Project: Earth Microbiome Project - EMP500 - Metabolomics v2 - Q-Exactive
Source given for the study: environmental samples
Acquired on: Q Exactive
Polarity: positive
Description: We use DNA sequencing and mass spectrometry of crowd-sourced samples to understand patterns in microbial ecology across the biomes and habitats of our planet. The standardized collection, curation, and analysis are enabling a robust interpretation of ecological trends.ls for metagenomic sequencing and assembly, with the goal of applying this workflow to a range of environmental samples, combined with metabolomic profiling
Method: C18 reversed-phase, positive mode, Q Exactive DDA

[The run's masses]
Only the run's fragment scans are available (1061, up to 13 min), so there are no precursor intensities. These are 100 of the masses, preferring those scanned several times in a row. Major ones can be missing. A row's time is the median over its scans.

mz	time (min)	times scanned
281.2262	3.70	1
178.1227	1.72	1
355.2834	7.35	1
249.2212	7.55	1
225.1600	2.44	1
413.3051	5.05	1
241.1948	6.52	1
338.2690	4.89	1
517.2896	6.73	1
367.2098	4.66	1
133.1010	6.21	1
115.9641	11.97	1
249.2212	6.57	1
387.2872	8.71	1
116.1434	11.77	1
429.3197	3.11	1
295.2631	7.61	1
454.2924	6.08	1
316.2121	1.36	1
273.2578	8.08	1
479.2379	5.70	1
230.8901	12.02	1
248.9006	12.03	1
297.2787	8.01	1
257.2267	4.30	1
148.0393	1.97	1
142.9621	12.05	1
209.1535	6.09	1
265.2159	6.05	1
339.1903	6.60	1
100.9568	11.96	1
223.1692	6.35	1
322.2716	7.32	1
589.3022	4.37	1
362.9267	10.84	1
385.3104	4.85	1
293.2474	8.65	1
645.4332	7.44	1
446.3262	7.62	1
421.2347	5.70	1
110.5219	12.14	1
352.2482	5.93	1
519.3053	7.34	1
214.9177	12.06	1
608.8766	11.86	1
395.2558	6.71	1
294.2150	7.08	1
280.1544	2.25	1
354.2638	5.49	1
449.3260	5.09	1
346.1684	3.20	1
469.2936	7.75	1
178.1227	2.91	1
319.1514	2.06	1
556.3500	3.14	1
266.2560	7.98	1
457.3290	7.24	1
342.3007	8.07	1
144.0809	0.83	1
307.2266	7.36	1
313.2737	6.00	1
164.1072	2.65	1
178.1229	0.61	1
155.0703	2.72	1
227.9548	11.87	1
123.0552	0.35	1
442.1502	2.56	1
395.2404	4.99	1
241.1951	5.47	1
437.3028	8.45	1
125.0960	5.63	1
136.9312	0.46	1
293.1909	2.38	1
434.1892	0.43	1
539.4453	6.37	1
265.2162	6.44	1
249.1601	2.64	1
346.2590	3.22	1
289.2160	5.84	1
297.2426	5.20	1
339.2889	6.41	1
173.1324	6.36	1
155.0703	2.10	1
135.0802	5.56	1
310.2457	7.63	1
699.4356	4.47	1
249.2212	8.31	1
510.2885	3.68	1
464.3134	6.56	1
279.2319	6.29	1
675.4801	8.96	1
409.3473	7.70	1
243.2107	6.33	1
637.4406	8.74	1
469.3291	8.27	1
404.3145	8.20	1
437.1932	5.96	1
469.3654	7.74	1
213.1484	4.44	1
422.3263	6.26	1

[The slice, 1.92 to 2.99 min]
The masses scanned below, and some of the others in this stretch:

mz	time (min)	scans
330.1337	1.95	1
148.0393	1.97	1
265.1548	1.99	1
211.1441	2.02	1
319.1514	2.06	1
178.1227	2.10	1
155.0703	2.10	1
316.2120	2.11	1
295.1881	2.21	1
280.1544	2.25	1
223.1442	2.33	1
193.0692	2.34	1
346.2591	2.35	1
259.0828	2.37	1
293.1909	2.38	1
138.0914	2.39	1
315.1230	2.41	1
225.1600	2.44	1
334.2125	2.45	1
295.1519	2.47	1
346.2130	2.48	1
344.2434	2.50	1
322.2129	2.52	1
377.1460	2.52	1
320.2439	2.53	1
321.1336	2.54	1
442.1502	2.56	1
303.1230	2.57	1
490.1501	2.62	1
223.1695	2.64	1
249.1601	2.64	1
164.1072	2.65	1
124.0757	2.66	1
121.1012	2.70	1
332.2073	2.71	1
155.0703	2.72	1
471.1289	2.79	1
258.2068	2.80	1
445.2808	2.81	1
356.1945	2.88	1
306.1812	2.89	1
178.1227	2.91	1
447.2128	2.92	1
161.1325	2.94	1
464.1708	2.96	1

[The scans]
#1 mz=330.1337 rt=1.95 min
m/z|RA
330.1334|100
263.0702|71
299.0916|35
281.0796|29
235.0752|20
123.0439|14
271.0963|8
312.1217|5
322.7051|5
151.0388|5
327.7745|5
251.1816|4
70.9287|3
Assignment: Composition C18H20NO5+; not identified further.
Assigned peaks: 123.0439: C7H7O2+; 151.0388: C8H7O3+; 235.0752: C16H11O2+; 263.0702: C17H11O3+; 271.0963: C16H15O4+ loss of C2H5NO; 299.0916: C17H15O5+ loss of CH5N; 330.1334: precursor

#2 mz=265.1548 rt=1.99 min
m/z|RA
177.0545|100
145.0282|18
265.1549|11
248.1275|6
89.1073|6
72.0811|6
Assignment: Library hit: Feruloylputrescine; C14H20N2O3; [M+H]+; C(=Cc1ccc(O)c(OC)c1)C(=O)NCCCCN.
Assigned peaks: 72.0811: C4H10N+ (*CCCCN); 89.1073: C4H13N2+ (*NCCCCN); 145.0282: C9H5O2+; 177.0545: C10H9O3+ feruloyl acylium; 248.1275: C14H18NO3+ loss of NH3; 265.1549: precursor

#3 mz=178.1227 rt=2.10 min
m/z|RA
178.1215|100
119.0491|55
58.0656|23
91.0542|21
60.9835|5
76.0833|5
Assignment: Composition C11H16NO+; not identified further. Class: Benzene and substituted derivatives.
Candidates for C11H16NO [M]+, with the chance of each: (3-formylphenyl)methyl-trimethylazanium, C[N+](C)(C)Cc1cccc(C=O)c1 0.34; (2-formylphenyl)methyl-trimethylazanium, C[N+](C)(C)Cc1ccccc1C=O 0.27; trimethyl(phenacyl)azanium, C[N+](C)(C)CC(=O)c1ccccc1 0.16; (4-formylphenyl)methyl-trimethylazanium, C[N+](C)(C)Cc1ccc(C=O)cc1 0.04; other 0.19
Assigned peaks: 58.0656: C3H8N+; 91.0542: C7H7+ loss of C4H9NO; 119.0491: C8H7O+ loss of C3H9N; 178.1215: precursor

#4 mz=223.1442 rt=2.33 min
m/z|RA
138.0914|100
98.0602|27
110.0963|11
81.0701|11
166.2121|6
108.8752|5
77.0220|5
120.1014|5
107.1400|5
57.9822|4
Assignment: Composition C12H19N2O2+; not identified further.
Assigned peaks: 81.0701: C6H9+; 98.0602: C5H8NO+; 110.0963: C7H12N+; 120.1014: C5H14NO2+; 138.0914: C8H12NO+ loss of C4H7NO

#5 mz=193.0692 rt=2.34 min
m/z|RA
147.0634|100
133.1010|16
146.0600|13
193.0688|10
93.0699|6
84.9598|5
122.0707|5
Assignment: Likely siloxane background ion.

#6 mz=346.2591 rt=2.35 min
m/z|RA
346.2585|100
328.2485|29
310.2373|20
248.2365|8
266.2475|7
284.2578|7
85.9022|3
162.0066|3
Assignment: C18H36NO5+; most likely C18H35NO5 as [M+H]+. No structure assigned.
Candidates for C18H35NO5 [M+H]+, with the chance of each: Broussonetine C, O=C(CCCO)CCCCCCCCCC1NC(CO)C(O)C1O 0.08; CC1NC(CCC(O)CCCCCCC(O)CC(=O)O)CCC1O 0.04; other 0.88
Assigned peaks: 248.2365: C17H30N+; 266.2475: C17H32NO+ loss of CH4O4; 284.2578: C17H34NO2+ loss of CH2O3; 310.2373: C18H32NO3+ loss of 2 H2O; 328.2485: C18H34NO4+ loss of H2O; 346.2585: precursor

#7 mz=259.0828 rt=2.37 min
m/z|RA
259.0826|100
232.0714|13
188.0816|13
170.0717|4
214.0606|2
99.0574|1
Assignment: C12H11N4O3+; most likely C12H10N4O3 as [M+H]+. No structure assigned. Class: Pteridines and derivatives.
Candidates for C12H10N4O3 [M+H]+, with the chance of each: 8-methoxy-7-methyl-1H-benzo[g]pteridine-2,4-dione, COc1cc2nc3[nH]c(=O)[nH]c(=O)c3nc2cc1C 0.10; 11-hydroxylumichrome, Cc1cc2nc3[nH]c(=O)[nH]c(=O)c3nc2cc1CO 0.07; other 0.83
Assigned peaks: 170.0717: C10H8N3+ loss of C2H3NO3; 188.0816: C10H10N3O+ loss of C2HNO2; 214.0606: C11H8N3O2+ loss of CH3NO; 232.0714: C11H10N3O3+ loss of HCN; 259.0826: precursor

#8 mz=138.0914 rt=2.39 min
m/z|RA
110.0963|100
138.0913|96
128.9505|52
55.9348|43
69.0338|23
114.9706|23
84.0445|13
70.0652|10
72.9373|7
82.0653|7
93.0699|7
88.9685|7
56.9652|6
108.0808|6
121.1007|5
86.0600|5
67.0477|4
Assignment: Composition C8H12NO+; not identified further.
Assigned peaks: 69.0338: C4H5O+ loss of C4H7N; 70.0652: C4H8N+ loss of C4H4O; 82.0653: C5H8N+ loss of C3H4O; 84.0445: C4H6NO+ loss of C4H6; 86.0600: C4H8NO+ loss of C4H4; 93.0699: C7H9+ loss of CH3NO; 108.0808: C7H10N+ loss of CH2O; 110.0963: C7H12N+ loss of CO; 138.0913: precursor

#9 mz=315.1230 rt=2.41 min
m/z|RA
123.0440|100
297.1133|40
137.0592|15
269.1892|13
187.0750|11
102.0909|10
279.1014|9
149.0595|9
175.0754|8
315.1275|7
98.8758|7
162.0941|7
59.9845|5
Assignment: C18H19O5+; most likely C18H18O5 as [M+H]+. No structure assigned.
Assigned peaks: 123.0440: C7H7O2+; 137.0592: C8H9O2+; 149.0595: C9H9O2+; 175.0754: C11H11O2+; 187.0750: C12H11O2+; 279.1014: C18H15O3+ loss of 2 H2O

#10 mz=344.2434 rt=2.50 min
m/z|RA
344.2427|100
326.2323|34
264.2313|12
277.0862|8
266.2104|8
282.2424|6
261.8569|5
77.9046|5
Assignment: Composition C18H34NO5+; not identified further.
Candidates for C18H33NO5 [M+H]+, with the chance of each: O=C(CCCCO)CCCCC=CCCC1NC(CO)C(O)C1O 0.11; O=C(CCCO)CCCCCC=CCCC1NC(CO)C(O)C1O 0.05; O=C(CCCCO)CCCCCC=CCC1NC(CO)C(O)C1O 0.05; other 0.79
Assigned peaks: 264.2313: C17H30NO+ loss of CH4O4; 282.2424: C17H32NO2+ loss of CH2O3; 326.2323: C18H32NO4+ loss of H2O; 344.2427: precursor

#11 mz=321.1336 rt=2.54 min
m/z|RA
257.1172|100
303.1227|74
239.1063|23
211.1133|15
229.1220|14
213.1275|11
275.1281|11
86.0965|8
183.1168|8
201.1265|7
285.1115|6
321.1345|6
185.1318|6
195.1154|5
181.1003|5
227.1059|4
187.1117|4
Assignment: C17H21O6+; most likely C17H20O6 as [M+H]+. No structure assigned.
Candidates for C17H20O6 [M+H]+, with the chance of each: CC12C(=O)OC3CC4=C(O)C(=O)CCC4C4(CCC1(O)OC4)C32 0.07; CCC1OC(=O)C2=C1CC1OC(=O)C3(C)C(O)C4OC4C2(C)C13 0.04; other 0.89
Assigned peaks: 181.1003: C14H13+; 183.1168: C14H15+; 185.1318: C14H17+; 187.1117: C13H15O+; 201.1265: C14H17O+; 213.1275: C15H17O+; 227.1059: C15H15O2+ loss of C2H6O4; 229.1220: C15H17O2+ loss of C2H4O4; 239.1063: C16H15O2+; 257.1172: C16H17O3+ loss of CH2O2 + H2O; 275.1281: C16H19O4+ loss of CH2O2; 285.1115: C17H17O4+ loss of 2 H2O; 303.1227: C17H19O5+ loss of H2O; 321.1345: precursor

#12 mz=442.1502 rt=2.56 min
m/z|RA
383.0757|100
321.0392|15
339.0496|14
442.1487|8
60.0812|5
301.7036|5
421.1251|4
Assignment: Neutral losses: C3H9N to 383.0757. Tentative formulas, best first: C23H24NO8+ 0.46. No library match.

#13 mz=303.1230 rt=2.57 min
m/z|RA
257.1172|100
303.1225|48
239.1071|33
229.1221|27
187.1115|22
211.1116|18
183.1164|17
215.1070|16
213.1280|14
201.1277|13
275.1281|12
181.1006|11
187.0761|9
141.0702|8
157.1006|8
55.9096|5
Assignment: Elutes with scan 11, and together they fit one molecule, C17H20O6, as [M+H]+ there and [M+H-H2O]+ here. The ion is then C17H19O5+.
Assigned peaks: 141.0702: C11H9+; 157.1006: C12H13+; 181.1006: C14H13+; 183.1164: C14H15+; 187.0761: C12H11O2+; 187.1115: C13H15O+; 201.1277: C14H17O+; 211.1116: C15H15O+ loss of C2H4O4; 213.1280: C15H17O+ loss of C2H2O4; 215.1070: C14H15O2+ loss of C3H4O3; 229.1221: C15H17O2+ loss of C2H2O3; 239.1071: C16H15O2+ loss of CH2O2 + H2O; 257.1172: C16H17O3+ loss of CH2O2; 275.1281: C16H19O4+ loss of CO; 303.1225: precursor

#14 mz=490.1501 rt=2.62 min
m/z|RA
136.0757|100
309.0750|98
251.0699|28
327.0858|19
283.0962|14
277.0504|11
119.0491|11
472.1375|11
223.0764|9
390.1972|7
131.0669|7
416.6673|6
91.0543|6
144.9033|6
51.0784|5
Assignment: Tentative composition C27H24NO8+.
Assigned peaks: 91.0543: C7H7+; 119.0491: C8H7O+; 136.0757: C8H10NO+; 251.0699: C16H11O3+; 277.0504: C17H9O4+; 283.0962: C17H15O4+; 309.0750: C18H13O5+; 327.0858: C18H15O6+

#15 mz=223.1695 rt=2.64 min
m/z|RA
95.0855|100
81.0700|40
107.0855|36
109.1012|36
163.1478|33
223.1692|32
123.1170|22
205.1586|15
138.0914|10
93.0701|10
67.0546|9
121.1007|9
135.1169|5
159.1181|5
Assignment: Composition C14H23O2+; not identified further.
Assigned peaks: 67.0546: C5H7+; 81.0700: C6H9+; 93.0701: C7H9+; 95.0855: C7H11+; 107.0855: C8H11+; 109.1012: C8H13+; 123.1170: C9H15+; 135.1169: C10H15+ loss of C4H8O2; 163.1478: C12H19+ loss of C2H4O2; 205.1586: C14H21O+ loss of H2O; 223.1692: precursor

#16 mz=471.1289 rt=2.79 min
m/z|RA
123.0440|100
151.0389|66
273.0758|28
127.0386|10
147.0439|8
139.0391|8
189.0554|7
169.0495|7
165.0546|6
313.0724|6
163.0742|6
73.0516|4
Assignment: Tentative composition C24H23O10+.
Assigned peaks: 123.0440: C7H7O2+; 127.0386: C6H7O3+; 139.0391: C7H7O3+; 147.0439: C9H7O2+; 151.0389: C8H7O3+; 165.0546: C9H9O3+; 169.0495: C8H9O4+; 189.0554: C11H9O3+; 273.0758: C15H13O5+

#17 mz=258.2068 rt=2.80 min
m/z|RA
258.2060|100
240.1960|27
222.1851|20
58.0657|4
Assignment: C14H28NO3+; most likely C14H27NO3 as [M+H]+. No structure assigned.
Candidates for C14H27NO3 [M+H]+, with the chance of each: CC1NC(CCCCCCCC(=O)O)CCC1O 0.12; other 0.88
Assigned peaks: 58.0657: C3H8N+; 222.1851: C14H24NO+ loss of 2 H2O; 240.1960: C14H26NO2+ loss of H2O; 258.2060: precursor

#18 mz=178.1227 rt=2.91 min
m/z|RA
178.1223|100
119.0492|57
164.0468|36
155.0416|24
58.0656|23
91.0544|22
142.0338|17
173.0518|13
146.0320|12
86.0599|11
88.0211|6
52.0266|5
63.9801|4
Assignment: Composition C11H16NO+; not identified further.
Candidates for C11H16NO [M]+, with the chance of each: trimethyl(phenacyl)azanium, C[N+](C)(C)CC(=O)c1ccccc1 0.28; (2-formylphenyl)methyl-trimethylazanium, C[N+](C)(C)Cc1ccccc1C=O 0.21; [(E)-2-(4-hydroxyphenyl)ethenyl]-trimethylazanium, C[N+](C)(C)C=Cc1ccc(O)cc1 0.03; (3-formylphenyl)methyl-trimethylazanium, C[N+](C)(C)Cc1cccc(C=O)c1 0.03; other 0.45
Assigned peaks: 58.0656: C3H8N+; 86.0599: C4H8NO+ loss of C7H8; 91.0544: C7H7+ loss of C4H9NO; 119.0492: C8H7O+ loss of C3H9N; 178.1223: precursor

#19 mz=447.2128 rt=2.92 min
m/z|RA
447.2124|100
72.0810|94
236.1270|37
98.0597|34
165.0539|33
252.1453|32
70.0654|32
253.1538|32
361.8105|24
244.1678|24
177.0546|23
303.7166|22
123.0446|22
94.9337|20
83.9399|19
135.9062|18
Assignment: Low-mass fragments fit 98.0597 C5H8NO+, 72.0810 C4H10N+, 70.0654 C4H8N+. No formula scored well. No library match.

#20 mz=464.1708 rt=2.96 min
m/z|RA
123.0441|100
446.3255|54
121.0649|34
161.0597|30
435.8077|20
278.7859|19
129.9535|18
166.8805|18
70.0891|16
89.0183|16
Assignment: Tentative composition C26H26NO7+. A better scan would help confirm this.
Assigned peaks: 121.0649: C8H9O+; 123.0441: C7H7O2+; 161.0597: C10H9O2+

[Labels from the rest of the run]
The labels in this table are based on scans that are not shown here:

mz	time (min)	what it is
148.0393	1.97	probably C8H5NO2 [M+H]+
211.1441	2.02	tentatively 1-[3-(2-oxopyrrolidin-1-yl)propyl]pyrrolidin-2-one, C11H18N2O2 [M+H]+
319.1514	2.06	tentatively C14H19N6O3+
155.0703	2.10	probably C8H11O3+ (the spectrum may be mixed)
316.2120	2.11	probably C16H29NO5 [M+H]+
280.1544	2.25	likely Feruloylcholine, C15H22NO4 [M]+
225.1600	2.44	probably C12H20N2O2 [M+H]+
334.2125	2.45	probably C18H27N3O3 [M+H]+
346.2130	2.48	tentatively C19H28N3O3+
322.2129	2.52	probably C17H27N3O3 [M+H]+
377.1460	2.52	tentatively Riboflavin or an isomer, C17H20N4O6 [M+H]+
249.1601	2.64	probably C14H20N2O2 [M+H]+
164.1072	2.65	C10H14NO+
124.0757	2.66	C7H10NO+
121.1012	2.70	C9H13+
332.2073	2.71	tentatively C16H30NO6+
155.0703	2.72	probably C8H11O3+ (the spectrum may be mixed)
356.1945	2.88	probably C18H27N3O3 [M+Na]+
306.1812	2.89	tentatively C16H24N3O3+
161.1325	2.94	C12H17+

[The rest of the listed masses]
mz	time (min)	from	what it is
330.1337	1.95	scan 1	C18H20NO5+
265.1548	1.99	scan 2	putatively Feruloylputrescine, C14H20N2O3 [M+H]+
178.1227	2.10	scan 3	C11H16NO+
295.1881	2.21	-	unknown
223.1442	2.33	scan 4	C12H19N2O2+
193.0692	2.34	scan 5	probably a siloxane background ion
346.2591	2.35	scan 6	probably C18H35NO5 [M+H]+
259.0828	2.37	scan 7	probably C12H10N4O3 [M+H]+
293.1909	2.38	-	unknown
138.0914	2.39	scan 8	C8H12NO+
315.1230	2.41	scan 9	probably C18H18O5 [M+H]+
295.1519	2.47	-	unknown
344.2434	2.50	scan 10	C18H34NO5+
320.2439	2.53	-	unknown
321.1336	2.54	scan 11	probably C17H20O6 [M+H]+
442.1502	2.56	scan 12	unknown
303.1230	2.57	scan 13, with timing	probably [M+H-H2O]+ of the molecule that gives 321.1336 (C17H20O6)
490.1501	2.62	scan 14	tentatively C27H24NO8+
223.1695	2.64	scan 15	C14H23O2+
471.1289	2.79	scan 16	tentatively C24H23O10+
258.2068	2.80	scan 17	probably C14H27NO3 [M+H]+
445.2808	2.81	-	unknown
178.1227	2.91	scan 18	C11H16NO+
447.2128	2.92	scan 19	unknown
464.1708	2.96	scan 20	tentatively C26H26NO7+

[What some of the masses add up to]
- At 2.54 min, 2 masses probably come from one molecule, C17H20O6: 321.1336 [M+H]+ and 303.1230 [M+H-H2O]+.